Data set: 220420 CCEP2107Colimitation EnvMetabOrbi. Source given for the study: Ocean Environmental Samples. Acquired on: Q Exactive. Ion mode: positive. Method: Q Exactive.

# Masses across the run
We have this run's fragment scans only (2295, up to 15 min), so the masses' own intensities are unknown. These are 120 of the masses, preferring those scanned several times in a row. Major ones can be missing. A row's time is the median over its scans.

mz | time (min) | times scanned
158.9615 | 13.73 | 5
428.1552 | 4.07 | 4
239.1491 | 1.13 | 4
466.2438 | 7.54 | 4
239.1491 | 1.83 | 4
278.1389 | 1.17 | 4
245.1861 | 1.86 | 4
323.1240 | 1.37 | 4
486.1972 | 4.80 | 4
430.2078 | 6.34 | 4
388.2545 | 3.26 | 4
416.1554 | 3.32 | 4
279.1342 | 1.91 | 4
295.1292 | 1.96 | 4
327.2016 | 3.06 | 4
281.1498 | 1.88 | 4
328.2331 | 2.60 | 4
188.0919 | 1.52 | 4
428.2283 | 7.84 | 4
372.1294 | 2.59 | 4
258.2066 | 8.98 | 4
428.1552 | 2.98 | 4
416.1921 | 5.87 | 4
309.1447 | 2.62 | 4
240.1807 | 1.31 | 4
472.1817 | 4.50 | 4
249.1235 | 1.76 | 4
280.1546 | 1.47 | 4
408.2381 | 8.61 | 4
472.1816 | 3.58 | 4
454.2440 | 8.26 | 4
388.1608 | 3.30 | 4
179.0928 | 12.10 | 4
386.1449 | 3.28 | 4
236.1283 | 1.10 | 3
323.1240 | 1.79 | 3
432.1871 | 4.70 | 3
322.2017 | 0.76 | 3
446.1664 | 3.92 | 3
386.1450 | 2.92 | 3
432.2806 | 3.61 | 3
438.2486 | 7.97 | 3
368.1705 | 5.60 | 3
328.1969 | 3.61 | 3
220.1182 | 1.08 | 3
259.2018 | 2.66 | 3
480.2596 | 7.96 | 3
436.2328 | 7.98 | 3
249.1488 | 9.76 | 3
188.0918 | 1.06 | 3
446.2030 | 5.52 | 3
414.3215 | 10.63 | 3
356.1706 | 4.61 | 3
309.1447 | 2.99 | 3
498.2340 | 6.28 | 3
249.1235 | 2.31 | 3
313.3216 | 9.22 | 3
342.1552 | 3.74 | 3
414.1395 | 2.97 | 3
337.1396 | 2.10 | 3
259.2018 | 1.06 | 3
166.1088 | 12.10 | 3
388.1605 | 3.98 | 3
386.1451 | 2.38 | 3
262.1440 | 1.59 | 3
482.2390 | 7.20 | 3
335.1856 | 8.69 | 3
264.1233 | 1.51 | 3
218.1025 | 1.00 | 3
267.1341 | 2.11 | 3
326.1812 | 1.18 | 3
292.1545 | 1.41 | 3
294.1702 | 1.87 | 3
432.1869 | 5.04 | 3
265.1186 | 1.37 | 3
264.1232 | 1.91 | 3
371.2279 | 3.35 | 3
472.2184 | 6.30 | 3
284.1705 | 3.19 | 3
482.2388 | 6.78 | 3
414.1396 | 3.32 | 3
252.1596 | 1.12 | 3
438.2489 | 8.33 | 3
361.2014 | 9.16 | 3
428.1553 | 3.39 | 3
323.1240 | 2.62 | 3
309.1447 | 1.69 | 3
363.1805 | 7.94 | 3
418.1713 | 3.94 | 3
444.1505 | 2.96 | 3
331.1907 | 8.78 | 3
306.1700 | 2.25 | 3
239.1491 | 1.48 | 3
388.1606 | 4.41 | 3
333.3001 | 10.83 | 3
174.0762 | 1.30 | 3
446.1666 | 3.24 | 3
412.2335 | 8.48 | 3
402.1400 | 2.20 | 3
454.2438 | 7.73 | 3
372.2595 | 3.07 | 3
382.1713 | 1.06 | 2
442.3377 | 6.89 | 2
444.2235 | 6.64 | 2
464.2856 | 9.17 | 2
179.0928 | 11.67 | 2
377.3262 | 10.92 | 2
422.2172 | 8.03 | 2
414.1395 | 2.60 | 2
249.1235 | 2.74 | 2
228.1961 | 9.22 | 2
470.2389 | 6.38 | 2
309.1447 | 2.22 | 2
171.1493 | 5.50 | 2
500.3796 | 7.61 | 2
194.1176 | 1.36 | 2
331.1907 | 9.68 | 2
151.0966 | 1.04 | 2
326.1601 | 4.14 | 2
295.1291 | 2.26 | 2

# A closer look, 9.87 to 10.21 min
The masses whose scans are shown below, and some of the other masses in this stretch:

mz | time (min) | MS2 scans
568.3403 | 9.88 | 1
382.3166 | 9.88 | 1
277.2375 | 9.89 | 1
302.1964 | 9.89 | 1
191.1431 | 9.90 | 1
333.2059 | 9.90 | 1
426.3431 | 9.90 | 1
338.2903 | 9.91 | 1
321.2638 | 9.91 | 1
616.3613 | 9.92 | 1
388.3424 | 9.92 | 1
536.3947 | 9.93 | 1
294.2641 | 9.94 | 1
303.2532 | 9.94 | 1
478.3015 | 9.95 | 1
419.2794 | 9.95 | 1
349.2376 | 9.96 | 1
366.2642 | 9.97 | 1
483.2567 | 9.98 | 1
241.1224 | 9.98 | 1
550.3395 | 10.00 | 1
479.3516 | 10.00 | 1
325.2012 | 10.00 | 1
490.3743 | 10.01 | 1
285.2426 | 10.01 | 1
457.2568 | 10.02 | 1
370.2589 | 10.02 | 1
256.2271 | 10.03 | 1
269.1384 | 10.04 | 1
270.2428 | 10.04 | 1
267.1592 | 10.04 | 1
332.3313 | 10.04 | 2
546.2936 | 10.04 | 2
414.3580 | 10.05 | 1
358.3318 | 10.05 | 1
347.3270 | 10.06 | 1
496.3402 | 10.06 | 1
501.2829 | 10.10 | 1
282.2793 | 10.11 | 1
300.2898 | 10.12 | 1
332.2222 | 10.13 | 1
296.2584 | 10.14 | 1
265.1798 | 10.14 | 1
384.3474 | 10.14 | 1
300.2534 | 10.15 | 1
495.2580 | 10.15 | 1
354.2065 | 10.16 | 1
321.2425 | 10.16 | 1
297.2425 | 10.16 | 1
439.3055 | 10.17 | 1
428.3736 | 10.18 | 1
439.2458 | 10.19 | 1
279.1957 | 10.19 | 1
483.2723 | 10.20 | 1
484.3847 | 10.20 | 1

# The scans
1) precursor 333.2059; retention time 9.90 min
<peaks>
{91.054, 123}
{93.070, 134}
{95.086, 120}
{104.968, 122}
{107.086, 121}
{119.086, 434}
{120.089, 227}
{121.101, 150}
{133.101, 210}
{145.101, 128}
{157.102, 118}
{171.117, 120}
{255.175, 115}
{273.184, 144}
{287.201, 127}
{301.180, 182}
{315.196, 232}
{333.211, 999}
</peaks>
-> Precursor loses H2O to 315.196, CH4O to 301.180, CH2O2 to 287.201, C2H4O2 to 273.184. Small ions: 171.117 C13H15+, 157.102 C12H13+, 145.101 C11H13+, 133.101 C10H13+, 121.101 C9H13+, 119.086 C9H11+, 107.086 C8H11+, 95.086 C7H11+, 93.070 C7H9+, 91.054 C7H7+. Often a marker: 91.054 (benzyl or tropylium); isomers are possible.

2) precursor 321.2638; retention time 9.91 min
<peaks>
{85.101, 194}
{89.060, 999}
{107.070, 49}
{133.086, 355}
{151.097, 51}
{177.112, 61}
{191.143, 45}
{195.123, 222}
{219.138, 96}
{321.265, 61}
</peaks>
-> Tentatively 2-[2-[2-(2-nonoxyethoxy)ethoxy]ethoxy]ethanol, CCCCCCCCCOCCOCCOCCOCCO or a related isomer (C17H36O5, [M+H]+). (p = 0.51). Class: Organooxygen compounds.
Peak formulas, by exact mass: 321.265: precursor | 195.123: C8H19O5+ | 151.097: C6H15O4+ | 107.070: C4H11O3+ | 85.101: C6H13+
Chance of each structure for C17H36O5 [M+H]+: 20% 2-[2-[2-(2-nonoxyethoxy)ethoxy]ethoxy]ethanol, CCCCCCCCCOCCOCCOCCOCCO | 80% none of these

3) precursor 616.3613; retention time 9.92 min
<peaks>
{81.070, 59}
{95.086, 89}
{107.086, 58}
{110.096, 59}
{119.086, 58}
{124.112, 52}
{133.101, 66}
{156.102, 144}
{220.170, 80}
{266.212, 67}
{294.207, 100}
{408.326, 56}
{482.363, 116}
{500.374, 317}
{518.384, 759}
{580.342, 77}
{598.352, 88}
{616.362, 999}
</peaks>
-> Precursor loses H3PO4 to 518.384. Small ions: 156.102 C8H14NO2+, 133.101 C10H13+, 124.112 C8H14N+, 119.086 C9H11+, 110.096 C7H12N+, 107.086 C8H11+, 95.086 C7H11+, 81.070 C6H9+. Ranked ion formulas (unconfirmed): C33H55KNO7+, score 0.29.

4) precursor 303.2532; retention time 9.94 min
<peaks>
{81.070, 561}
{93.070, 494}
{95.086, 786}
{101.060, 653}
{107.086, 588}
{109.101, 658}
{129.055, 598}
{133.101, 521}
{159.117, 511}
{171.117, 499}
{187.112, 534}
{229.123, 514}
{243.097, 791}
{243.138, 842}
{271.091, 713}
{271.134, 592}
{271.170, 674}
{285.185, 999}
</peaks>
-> C17H35O4+; most likely C17H34O4 as [M+H]+. No structure assigned.

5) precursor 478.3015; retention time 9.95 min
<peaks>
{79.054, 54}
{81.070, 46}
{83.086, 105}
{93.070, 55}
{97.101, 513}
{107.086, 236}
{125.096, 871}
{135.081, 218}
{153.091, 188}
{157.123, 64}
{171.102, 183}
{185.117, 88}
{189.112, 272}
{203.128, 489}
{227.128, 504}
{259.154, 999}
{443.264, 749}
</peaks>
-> Ion formula probably C23H44NO9+.
Peak formulas, by exact mass: 443.264: C23H39O8+ (H2O + NH3 lost) | 259.154: C13H23O5+ | 227.128: C12H19O4+ | 203.128: C10H19O4+ | 189.112: C9H17O4+ | 185.117: C10H17O3+ | 171.102: C9H15O3+ | 157.123: C9H17O2+ | 153.091: C9H13O2+ | 135.081: C9H11O+ | 125.096: C8H13O+ | 107.086: C8H11+ | 97.101: C7H13+ | 93.070: C7H9+ | 83.086: C6H11+ | 81.070: C6H9+ | 79.054: C6H7+

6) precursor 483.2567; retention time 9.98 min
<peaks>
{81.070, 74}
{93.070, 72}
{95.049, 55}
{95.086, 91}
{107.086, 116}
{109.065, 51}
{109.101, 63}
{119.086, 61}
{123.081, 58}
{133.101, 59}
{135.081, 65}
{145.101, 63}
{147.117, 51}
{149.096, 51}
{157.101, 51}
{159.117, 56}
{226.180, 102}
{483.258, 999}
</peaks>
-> C23H40NaO9+; most likely C23H40O9 as [M+Na]+. No structure assigned. This ion alone may not settle the call. (p = 0.71).
Peak formulas, by exact mass: 483.258: precursor | 159.117: C12H15+ | 157.101: C12H13+ | 149.096: C10H13O+ | 147.117: C11H15+ | 145.101: C11H13+ | 135.081: C9H11O+ | 133.101: C10H13+ | 123.081: C8H11O+ | 119.086: C9H11+ | 109.101: C8H13+ | 109.065: C7H9O+ | 107.086: C8H11+ | 95.086: C7H11+ | 95.049: C6H7O+ | 93.070: C7H9+ | 81.070: C6H9+

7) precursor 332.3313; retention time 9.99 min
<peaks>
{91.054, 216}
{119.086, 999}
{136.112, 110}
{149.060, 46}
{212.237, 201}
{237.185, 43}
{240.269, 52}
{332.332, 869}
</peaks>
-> Tentatively dodecyl-[(4-ethylphenyl)methyl]-dimethylazanium, CCCCCCCCCCCC[N+](C)(C)Cc1ccc(CC)cc1 or a related isomer (C23H42N, [M]+). (p = 0.69). Class: Benzene and substituted derivatives.
Peak formulas, by exact mass: 332.332: precursor | 240.269: C16H34N+ (C7H8 lost) | 212.237: C14H30N+ | 136.112: C9H14N+ | 119.086: C9H11+ | 91.054: C7H7+

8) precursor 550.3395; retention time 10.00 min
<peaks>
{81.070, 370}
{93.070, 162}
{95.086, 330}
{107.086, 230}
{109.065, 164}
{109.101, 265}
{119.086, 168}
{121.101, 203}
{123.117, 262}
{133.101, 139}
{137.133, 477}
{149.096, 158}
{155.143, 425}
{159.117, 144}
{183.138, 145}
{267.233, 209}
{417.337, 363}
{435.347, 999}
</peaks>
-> C27H52NO8S+; most likely C27H48O8S as [M+NH4]+. No structure assigned. (p = 0.86).
Peak formulas, by exact mass: 267.233: C17H31O2+ | 183.138: C11H19O2+ | 159.117: C12H15+ | 155.143: C10H19O+ | 149.096: C10H13O+ | 137.133: C10H17+ | 133.101: C10H13+ | 123.117: C9H15+ | 121.101: C9H13+ | 119.086: C9H11+ | 109.101: C8H13+ | 109.065: C7H9O+ | 107.086: C8H11+ | 95.086: C7H11+ | 93.070: C7H9+ | 81.070: C6H9+

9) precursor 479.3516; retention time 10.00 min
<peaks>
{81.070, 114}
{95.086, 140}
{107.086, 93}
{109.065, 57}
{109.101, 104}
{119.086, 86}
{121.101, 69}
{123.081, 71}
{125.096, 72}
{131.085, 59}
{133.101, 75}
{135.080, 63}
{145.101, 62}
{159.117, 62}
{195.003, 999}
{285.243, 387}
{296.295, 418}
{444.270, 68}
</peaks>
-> Small ions: 159.117 C12H15+, 145.101 C11H13+, 135.080 C9H11O+, 133.101 C10H13+, 131.085 C10H11+, 125.096 C8H13O+, 123.081 C8H11O+, 121.101 C9H13+, 119.086 C9H11+, 109.101 C8H13+, 109.065 C7H9O+, 107.086 C8H11+, 95.086 C7H11+, 81.070 C6H9+.

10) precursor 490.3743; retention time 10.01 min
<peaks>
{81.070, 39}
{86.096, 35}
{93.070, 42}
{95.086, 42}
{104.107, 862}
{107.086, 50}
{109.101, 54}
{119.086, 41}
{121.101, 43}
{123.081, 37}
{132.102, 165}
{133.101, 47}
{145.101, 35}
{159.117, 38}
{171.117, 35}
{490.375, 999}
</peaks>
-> Tentatively LDGCC 16:0, CCCCCCCCCCCCCCCC(=O)OCC(O)COC(OCC[N+](C)(C)C)C(=O)[O-] or a related isomer (C26H51NO7, [M+H]+). (p = 0.68).
Peak formulas, by exact mass: 490.375: precursor | 171.117: C13H15+ | 159.117: C12H15+ | 145.101: C11H13+ | 133.101: C10H13+ | 132.102: C6H14NO2+ | 123.081: C8H11O+ | 121.101: C9H13+ | 119.086: C9H11+ | 109.101: C8H13+ | 107.086: C8H11+ | 104.107: C5H14NO+ | 95.086: C7H11+ | 93.070: C7H9+ | 86.096: C5H12N+ | 81.070: C6H9+

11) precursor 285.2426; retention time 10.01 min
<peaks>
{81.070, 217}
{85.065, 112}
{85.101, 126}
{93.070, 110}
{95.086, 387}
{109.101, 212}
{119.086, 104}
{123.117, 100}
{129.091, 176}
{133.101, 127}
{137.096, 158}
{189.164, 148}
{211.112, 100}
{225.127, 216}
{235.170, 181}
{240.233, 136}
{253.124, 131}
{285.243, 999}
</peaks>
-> The ion is C17H33O3+. (p = 1.00).
Peak formulas, by exact mass: 285.243: precursor | 189.164: C14H21+ | 137.096: C9H13O+ | 133.101: C10H13+ | 129.091: C7H13O2+ | 123.117: C9H15+ | 119.086: C9H11+ | 109.101: C8H13+ | 95.086: C7H11+ | 93.070: C7H9+ | 85.101: C6H13+ | 85.065: C5H9O+ | 81.070: C6H9+

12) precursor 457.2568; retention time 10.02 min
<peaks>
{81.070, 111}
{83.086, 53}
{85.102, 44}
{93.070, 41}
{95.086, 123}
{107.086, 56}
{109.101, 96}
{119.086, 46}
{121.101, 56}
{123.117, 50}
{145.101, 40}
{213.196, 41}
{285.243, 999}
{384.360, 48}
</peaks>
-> Probably LPG 14:0, C20H41O9P, as [M+H]+. (p = 0.84).
Peak formulas, by exact mass: 285.243: C17H33O3+ | 145.101: C11H13+ | 123.117: C9H15+ | 121.101: C9H13+ | 119.086: C9H11+ | 109.101: C8H13+ | 107.086: C8H11+ | 95.086: C7H11+ | 93.070: C7H9+ | 85.102: C6H13+ | 83.086: C6H11+ | 81.070: C6H9+

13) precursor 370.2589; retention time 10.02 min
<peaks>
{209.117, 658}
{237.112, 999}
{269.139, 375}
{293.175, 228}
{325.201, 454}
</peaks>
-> Ion formula probably C20H36NO5+. (p = 0.60).
Peak formulas, by exact mass: 325.201: C18H29O5+ (C2H7N lost) | 293.175: C17H25O4+ | 269.139: C14H21O5+ | 209.117: C12H17O3+

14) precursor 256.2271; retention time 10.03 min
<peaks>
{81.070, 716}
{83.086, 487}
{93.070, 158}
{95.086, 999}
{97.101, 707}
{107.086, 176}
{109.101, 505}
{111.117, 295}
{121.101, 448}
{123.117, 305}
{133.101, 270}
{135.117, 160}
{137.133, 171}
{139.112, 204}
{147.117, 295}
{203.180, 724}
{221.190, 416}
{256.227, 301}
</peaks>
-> The ion is C15H30NO2+. (p = 0.99).
Peak formulas, by exact mass: 256.227: precursor | 221.190: C15H25O+ (H2O + NH3 lost) | 203.180: C15H23+ (2 H2O + NH3 lost) | 139.112: C9H15O+ | 137.133: C10H17+ | 135.117: C10H15+ | 133.101: C10H13+ | 123.117: C9H15+ | 121.101: C9H13+ | 111.117: C8H15+ | 109.101: C8H13+ | 107.086: C8H11+ | 97.101: C7H13+ | 95.086: C7H11+ | 93.070: C7H9+ | 83.086: C6H11+ | 81.070: C6H9+

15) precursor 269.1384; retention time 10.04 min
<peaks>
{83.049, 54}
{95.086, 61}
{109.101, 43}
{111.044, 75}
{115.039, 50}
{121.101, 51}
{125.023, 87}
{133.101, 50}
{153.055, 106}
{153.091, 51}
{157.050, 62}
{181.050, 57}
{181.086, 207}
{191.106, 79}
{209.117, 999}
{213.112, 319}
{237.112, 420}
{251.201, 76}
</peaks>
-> C14H21O5+; most likely C14H20O5 as [M+H]+. No structure assigned. (p = 0.93).
Peak formulas, by exact mass: 237.112: C13H17O4+ (CH4O lost) | 213.112: C11H17O4+ (C3H4O lost) | 209.117: C12H17O3+ (C2H4O2 lost) | 191.106: C12H15O2+ (C2H6O3 lost) | 181.086: C10H13O3+ (C4H8O2 lost) | 181.050: C9H9O4+ (C5H12O lost) | 157.050: C7H9O4+ | 153.091: C9H13O2+ | 153.055: C8H9O3+ | 133.101: C10H13+ | 125.023: C6H5O3+ | 121.101: C9H13+ | 115.039: C5H7O3+ | 111.044: C6H7O2+ | 109.101: C8H13+ | 95.086: C7H11+ | 83.049: C5H7O+

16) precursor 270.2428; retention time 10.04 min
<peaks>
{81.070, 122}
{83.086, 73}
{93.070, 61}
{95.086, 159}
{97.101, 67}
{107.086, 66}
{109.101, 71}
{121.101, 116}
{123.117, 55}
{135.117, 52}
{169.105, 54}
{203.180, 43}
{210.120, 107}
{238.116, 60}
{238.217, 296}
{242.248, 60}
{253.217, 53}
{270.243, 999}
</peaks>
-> The ion is C16H32NO2+. (p = 1.00).
Peak formulas, by exact mass: 270.243: precursor | 253.217: C16H29O2+ (NH3 lost) | 242.248: C15H32NO+ (CO lost) | 238.217: C15H28NO+ (CH4O lost) | 203.180: C15H23+ | 135.117: C10H15+ | 123.117: C9H15+ | 121.101: C9H13+ | 109.101: C8H13+ | 107.086: C8H11+ | 97.101: C7H13+ | 95.086: C7H11+ | 93.070: C7H9+ | 83.086: C6H11+ | 81.070: C6H9+

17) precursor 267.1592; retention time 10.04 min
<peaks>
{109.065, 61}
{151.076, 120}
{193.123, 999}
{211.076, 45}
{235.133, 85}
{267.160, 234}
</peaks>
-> C15H23O4+; most likely C15H22O4 as [M+H]+. No structure assigned. (p = 0.96).
Peak formulas, by exact mass: 267.160: precursor | 235.133: C14H19O3+ (CH4O lost) | 193.123: C12H17O2+ (C3H6O2 lost) | 151.076: C9H11O2+ | 109.065: C7H9O+

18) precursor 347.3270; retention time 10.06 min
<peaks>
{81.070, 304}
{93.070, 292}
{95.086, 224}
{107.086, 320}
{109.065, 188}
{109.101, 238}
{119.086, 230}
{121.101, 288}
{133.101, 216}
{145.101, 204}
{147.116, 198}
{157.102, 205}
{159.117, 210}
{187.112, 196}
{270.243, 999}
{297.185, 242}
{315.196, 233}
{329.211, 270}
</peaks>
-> Small ions: 145.101 C11H13+, 133.101 C10H13+, 121.101 C9H13+, 119.086 C9H11+, 109.101 C8H13+, 109.065 C7H9O+, 107.086 C8H11+, 95.086 C7H11+, 93.070 C7H9+, 81.070 C6H9+. Ranked ion formulas (unconfirmed): C19H43N2O3+, score 0.35.

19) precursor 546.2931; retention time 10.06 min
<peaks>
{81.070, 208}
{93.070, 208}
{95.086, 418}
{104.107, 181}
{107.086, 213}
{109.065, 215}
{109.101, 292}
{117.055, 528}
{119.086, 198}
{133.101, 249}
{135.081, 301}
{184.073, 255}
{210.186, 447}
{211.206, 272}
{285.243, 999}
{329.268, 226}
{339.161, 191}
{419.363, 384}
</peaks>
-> The ion is C23H48NO11S+. (p = 0.95). Class: Glycerolipids. This scan alone may not settle the call.
Peak formulas, by exact mass: 329.268: C19H37O4+ | 285.243: C17H33O3+ | 211.206: C14H27O+ | 210.186: C13H24NO+ | 135.081: C9H11O+ | 133.101: C10H13+ | 119.086: C9H11+ | 117.055: C5H9O3+ | 109.101: C8H13+ | 109.065: C7H9O+ | 107.086: C8H11+ | 95.086: C7H11+ | 93.070: C7H9+ | 81.070: C6H9+

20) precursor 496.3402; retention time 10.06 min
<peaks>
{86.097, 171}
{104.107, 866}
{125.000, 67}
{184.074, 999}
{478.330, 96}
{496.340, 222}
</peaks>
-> Lipid: LPC 16:0 (C24H50NO7P, [M+H]+).
Peak formulas, by exact mass: 496.340: precursor | 478.330: C24H49NO6P+ (H2O lost) | 184.074: C5H15NO4P+ | 125.000: C2H6O4P+ | 104.107: C5H14NO+ | 86.097: C5H12N+

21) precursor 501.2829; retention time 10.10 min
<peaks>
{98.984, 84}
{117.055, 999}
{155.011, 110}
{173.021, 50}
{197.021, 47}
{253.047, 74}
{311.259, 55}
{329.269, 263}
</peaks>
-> Tentatively the lipid LPG 16:0;O (C22H45O10P, [M+H]+). (p = 0.70).
Peak formulas, by exact mass: 329.269: C19H37O4+ | 311.259: C19H35O3+ | 253.047: C8H14O7P+ | 197.021: C5H10O6P+ | 173.021: C3H10O6P+ | 155.011: C3H8O5P+ | 117.055: C5H9O3+ | 98.984: H4O4P+

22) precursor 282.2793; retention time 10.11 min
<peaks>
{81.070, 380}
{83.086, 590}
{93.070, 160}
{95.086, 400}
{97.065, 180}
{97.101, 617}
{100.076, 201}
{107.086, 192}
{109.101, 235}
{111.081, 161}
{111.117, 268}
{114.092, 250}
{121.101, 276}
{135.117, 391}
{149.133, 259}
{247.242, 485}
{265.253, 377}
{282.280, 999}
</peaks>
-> The ion is C18H36NO+. (p = 1.00).
Peak formulas, by exact mass: 282.280: precursor | 265.253: C18H33O+ (NH3 lost) | 247.242: C18H31+ (H2O + NH3 lost) | 149.133: C11H17+ | 135.117: C10H15+ | 121.101: C9H13+ | 114.092: C6H12NO+ | 111.117: C8H15+ | 111.081: C7H11O+ | 109.101: C8H13+ | 107.086: C8H11+ | 100.076: C5H10NO+ | 97.101: C7H13+ | 97.065: C6H9O+ | 95.086: C7H11+ | 93.070: C7H9+ | 83.086: C6H11+ | 81.070: C6H9+

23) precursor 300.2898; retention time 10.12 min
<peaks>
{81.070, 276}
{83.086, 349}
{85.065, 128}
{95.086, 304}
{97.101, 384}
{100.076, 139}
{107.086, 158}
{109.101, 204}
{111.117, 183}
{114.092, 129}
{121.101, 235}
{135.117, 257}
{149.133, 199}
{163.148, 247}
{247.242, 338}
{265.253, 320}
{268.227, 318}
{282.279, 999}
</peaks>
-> The ion is C18H38NO2+. (p = 1.00).
Peak formulas, by exact mass: 282.279: C18H36NO+ (H2O lost) | 265.253: C18H33O+ (H2O + NH3 lost) | 247.242: C18H31+ (2 H2O + NH3 lost) | 163.148: C12H19+ | 149.133: C11H17+ | 135.117: C10H15+ | 121.101: C9H13+ | 114.092: C6H12NO+ | 111.117: C8H15+ | 109.101: C8H13+ | 107.086: C8H11+ | 100.076: C5H10NO+ | 97.101: C7H13+ | 95.086: C7H11+ | 85.065: C5H9O+ | 83.086: C6H11+ | 81.070: C6H9+

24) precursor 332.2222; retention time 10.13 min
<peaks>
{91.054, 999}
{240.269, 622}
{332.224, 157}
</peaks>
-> Ion formula probably C20H30NO3+. (p = 0.57).
Peak formulas, by exact mass: 332.224: precursor | 91.054: C7H7+

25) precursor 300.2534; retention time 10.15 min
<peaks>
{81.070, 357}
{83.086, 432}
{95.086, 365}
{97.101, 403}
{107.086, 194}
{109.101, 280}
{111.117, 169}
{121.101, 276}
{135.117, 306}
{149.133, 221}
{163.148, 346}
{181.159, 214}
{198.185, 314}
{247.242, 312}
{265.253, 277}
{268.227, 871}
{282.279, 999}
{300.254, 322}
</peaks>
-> The ion is C17H34NO3+. (p = 1.00).
Peak formulas, by exact mass: 300.254: precursor | 268.227: C16H30NO2+ (CH4O lost) | 198.185: C12H24NO+ | 181.159: C12H21O+ | 163.148: C12H19+ | 149.133: C11H17+ | 135.117: C10H15+ | 121.101: C9H13+ | 111.117: C8H15+ | 109.101: C8H13+ | 107.086: C8H11+ | 97.101: C7H13+ | 95.086: C7H11+ | 83.086: C6H11+ | 81.070: C6H9+

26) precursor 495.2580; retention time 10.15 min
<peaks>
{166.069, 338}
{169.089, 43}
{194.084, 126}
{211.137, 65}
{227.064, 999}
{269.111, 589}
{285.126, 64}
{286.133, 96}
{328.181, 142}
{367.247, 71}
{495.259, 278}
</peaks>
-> Ion formula probably C31H35N4S+. (p = 0.75).
Peak formulas, by exact mass: 495.259: precursor | 328.181: C22H22N3+ | 286.133: C19H16N3+ | 269.111: C16H17N2S+ | 227.064: C13H11N2S+ | 194.084: C13H10N2+• | 166.069: C9H12NS+

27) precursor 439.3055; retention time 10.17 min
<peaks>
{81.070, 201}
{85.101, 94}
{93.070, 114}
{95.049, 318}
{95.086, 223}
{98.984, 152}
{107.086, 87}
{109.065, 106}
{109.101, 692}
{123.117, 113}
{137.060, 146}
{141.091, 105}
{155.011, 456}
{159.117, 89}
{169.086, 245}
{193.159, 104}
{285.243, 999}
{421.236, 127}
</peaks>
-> C25H43O6+; most likely C25H42O6 as [M+H]+. No structure assigned. This scan alone may not settle the call. (p = 0.89).
Peak formulas, by exact mass: 285.243: C17H33O3+ | 193.159: C13H21O+ | 169.086: C9H13O3+ | 159.117: C12H15+ | 141.091: C8H13O2+ | 137.060: C8H9O2+ | 123.117: C9H15+ | 109.101: C8H13+ | 109.065: C7H9O+ | 107.086: C8H11+ | 95.086: C7H11+ | 95.049: C6H7O+ | 93.070: C7H9+ | 85.101: C6H13+ | 81.070: C6H9+

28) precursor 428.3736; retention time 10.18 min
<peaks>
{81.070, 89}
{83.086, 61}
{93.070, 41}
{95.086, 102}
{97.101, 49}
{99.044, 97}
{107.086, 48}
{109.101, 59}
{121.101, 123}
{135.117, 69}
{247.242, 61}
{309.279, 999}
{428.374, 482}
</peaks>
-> C25H50NO4+; most likely C25H50NO4 as [M]+. No structure assigned. (p = 0.86).
Peak formulas, by exact mass: 428.374: precursor | 309.279: C20H37O2+ | 135.117: C10H15+ | 121.101: C9H13+ | 109.101: C8H13+ | 107.086: C8H11+ | 99.044: C5H7O2+ | 97.101: C7H13+ | 95.086: C7H11+ | 93.070: C7H9+ | 83.086: C6H11+ | 81.070: C6H9+

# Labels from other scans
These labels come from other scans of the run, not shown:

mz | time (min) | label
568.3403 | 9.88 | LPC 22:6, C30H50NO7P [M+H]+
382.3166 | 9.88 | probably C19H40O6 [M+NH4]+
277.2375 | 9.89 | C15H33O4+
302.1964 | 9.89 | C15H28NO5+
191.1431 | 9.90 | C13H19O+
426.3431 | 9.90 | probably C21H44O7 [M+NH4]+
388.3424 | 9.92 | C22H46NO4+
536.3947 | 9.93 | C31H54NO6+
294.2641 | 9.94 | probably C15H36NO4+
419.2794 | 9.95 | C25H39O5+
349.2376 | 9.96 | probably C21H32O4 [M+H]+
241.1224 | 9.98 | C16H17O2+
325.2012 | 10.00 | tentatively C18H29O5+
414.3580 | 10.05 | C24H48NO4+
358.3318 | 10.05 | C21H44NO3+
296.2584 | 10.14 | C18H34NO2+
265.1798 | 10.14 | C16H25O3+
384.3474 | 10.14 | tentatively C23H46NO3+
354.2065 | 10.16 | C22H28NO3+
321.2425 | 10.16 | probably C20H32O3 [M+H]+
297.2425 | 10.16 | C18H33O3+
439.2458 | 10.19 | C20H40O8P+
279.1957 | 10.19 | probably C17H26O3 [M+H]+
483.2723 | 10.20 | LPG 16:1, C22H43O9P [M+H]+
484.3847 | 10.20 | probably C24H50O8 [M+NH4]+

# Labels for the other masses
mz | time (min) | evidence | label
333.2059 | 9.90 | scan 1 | unknown
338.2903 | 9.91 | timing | probably [M+NH4]+ of the molecule that gives 321.2638 (C17H36O5), usually a lab contaminant
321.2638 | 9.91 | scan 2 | tentatively 2-[2-[2-(2-nonoxyethoxy)ethoxy]ethoxy]ethanol or an isomer, C17H36O5 [M+H]+, usually a lab contaminant
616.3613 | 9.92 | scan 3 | unknown
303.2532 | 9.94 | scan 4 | probably C17H34O4 [M+H]+
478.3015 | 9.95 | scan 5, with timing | probably [M+NH4]+ of the molecule that gives 483.2567 (C23H40O9)
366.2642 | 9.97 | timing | probably [M+NH4]+ of the molecule that gives 349.2376 (C21H32O4)
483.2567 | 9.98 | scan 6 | probably C23H40O9 [M+Na]+
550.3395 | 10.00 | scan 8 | probably C27H48O8S [M+NH4]+
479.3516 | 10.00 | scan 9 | unknown
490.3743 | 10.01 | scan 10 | tentatively LDGCC 16:0 or an isomer, C26H51NO7 [M+H]+
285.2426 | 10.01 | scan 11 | C17H33O3+
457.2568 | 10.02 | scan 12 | likely LPG 14:0, C20H41O9P [M+H]+
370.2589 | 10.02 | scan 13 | tentatively C20H36NO5+
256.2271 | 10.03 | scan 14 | C15H30NO2+
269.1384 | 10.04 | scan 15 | probably C14H20O5 [M+H]+
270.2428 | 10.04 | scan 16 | C16H32NO2+
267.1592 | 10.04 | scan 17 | probably C15H22O4 [M+H]+
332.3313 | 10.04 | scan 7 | tentatively dodecyl-[(4-ethylphenyl)methyl]-dimethylazanium or an isomer, C23H42N [M]+, usually a lab contaminant
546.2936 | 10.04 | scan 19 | probably C23H48NO11S+
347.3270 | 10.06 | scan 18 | unknown
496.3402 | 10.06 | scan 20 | LPC 16:0, C24H50NO7P [M+H]+
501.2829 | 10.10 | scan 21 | tentatively LPG 16:0;O, C22H45O10P [M+H]+
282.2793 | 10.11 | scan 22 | C18H36NO+
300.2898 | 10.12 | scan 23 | C18H38NO2+
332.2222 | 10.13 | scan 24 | tentatively C20H30NO3+
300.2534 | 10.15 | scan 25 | C17H34NO3+
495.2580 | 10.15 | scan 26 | tentatively C31H35N4S+
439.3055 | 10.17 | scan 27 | probably C25H42O6 [M+H]+
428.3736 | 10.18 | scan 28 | probably C25H50NO4 [M]+

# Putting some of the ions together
- At 9.91 min, 2 masses probably come from one molecule, tentatively 2-[2-[2-(2-nonoxyethoxy)ethoxy]ethoxy]ethanol or an isomer (C17H36O5), usually a lab contaminant: 321.2638 [M+H]+ and 338.2903 [M+NH4]+.
- At 9.96 min, 2 masses probably come from one molecule, C21H32O4: 349.2376 [M+H]+ and 366.2642 [M+NH4]+.
- At 9.98 min, 2 masses probably come from one molecule, C23H40O9: 483.2567 [M+Na]+ and 478.3015 [M+NH4]+.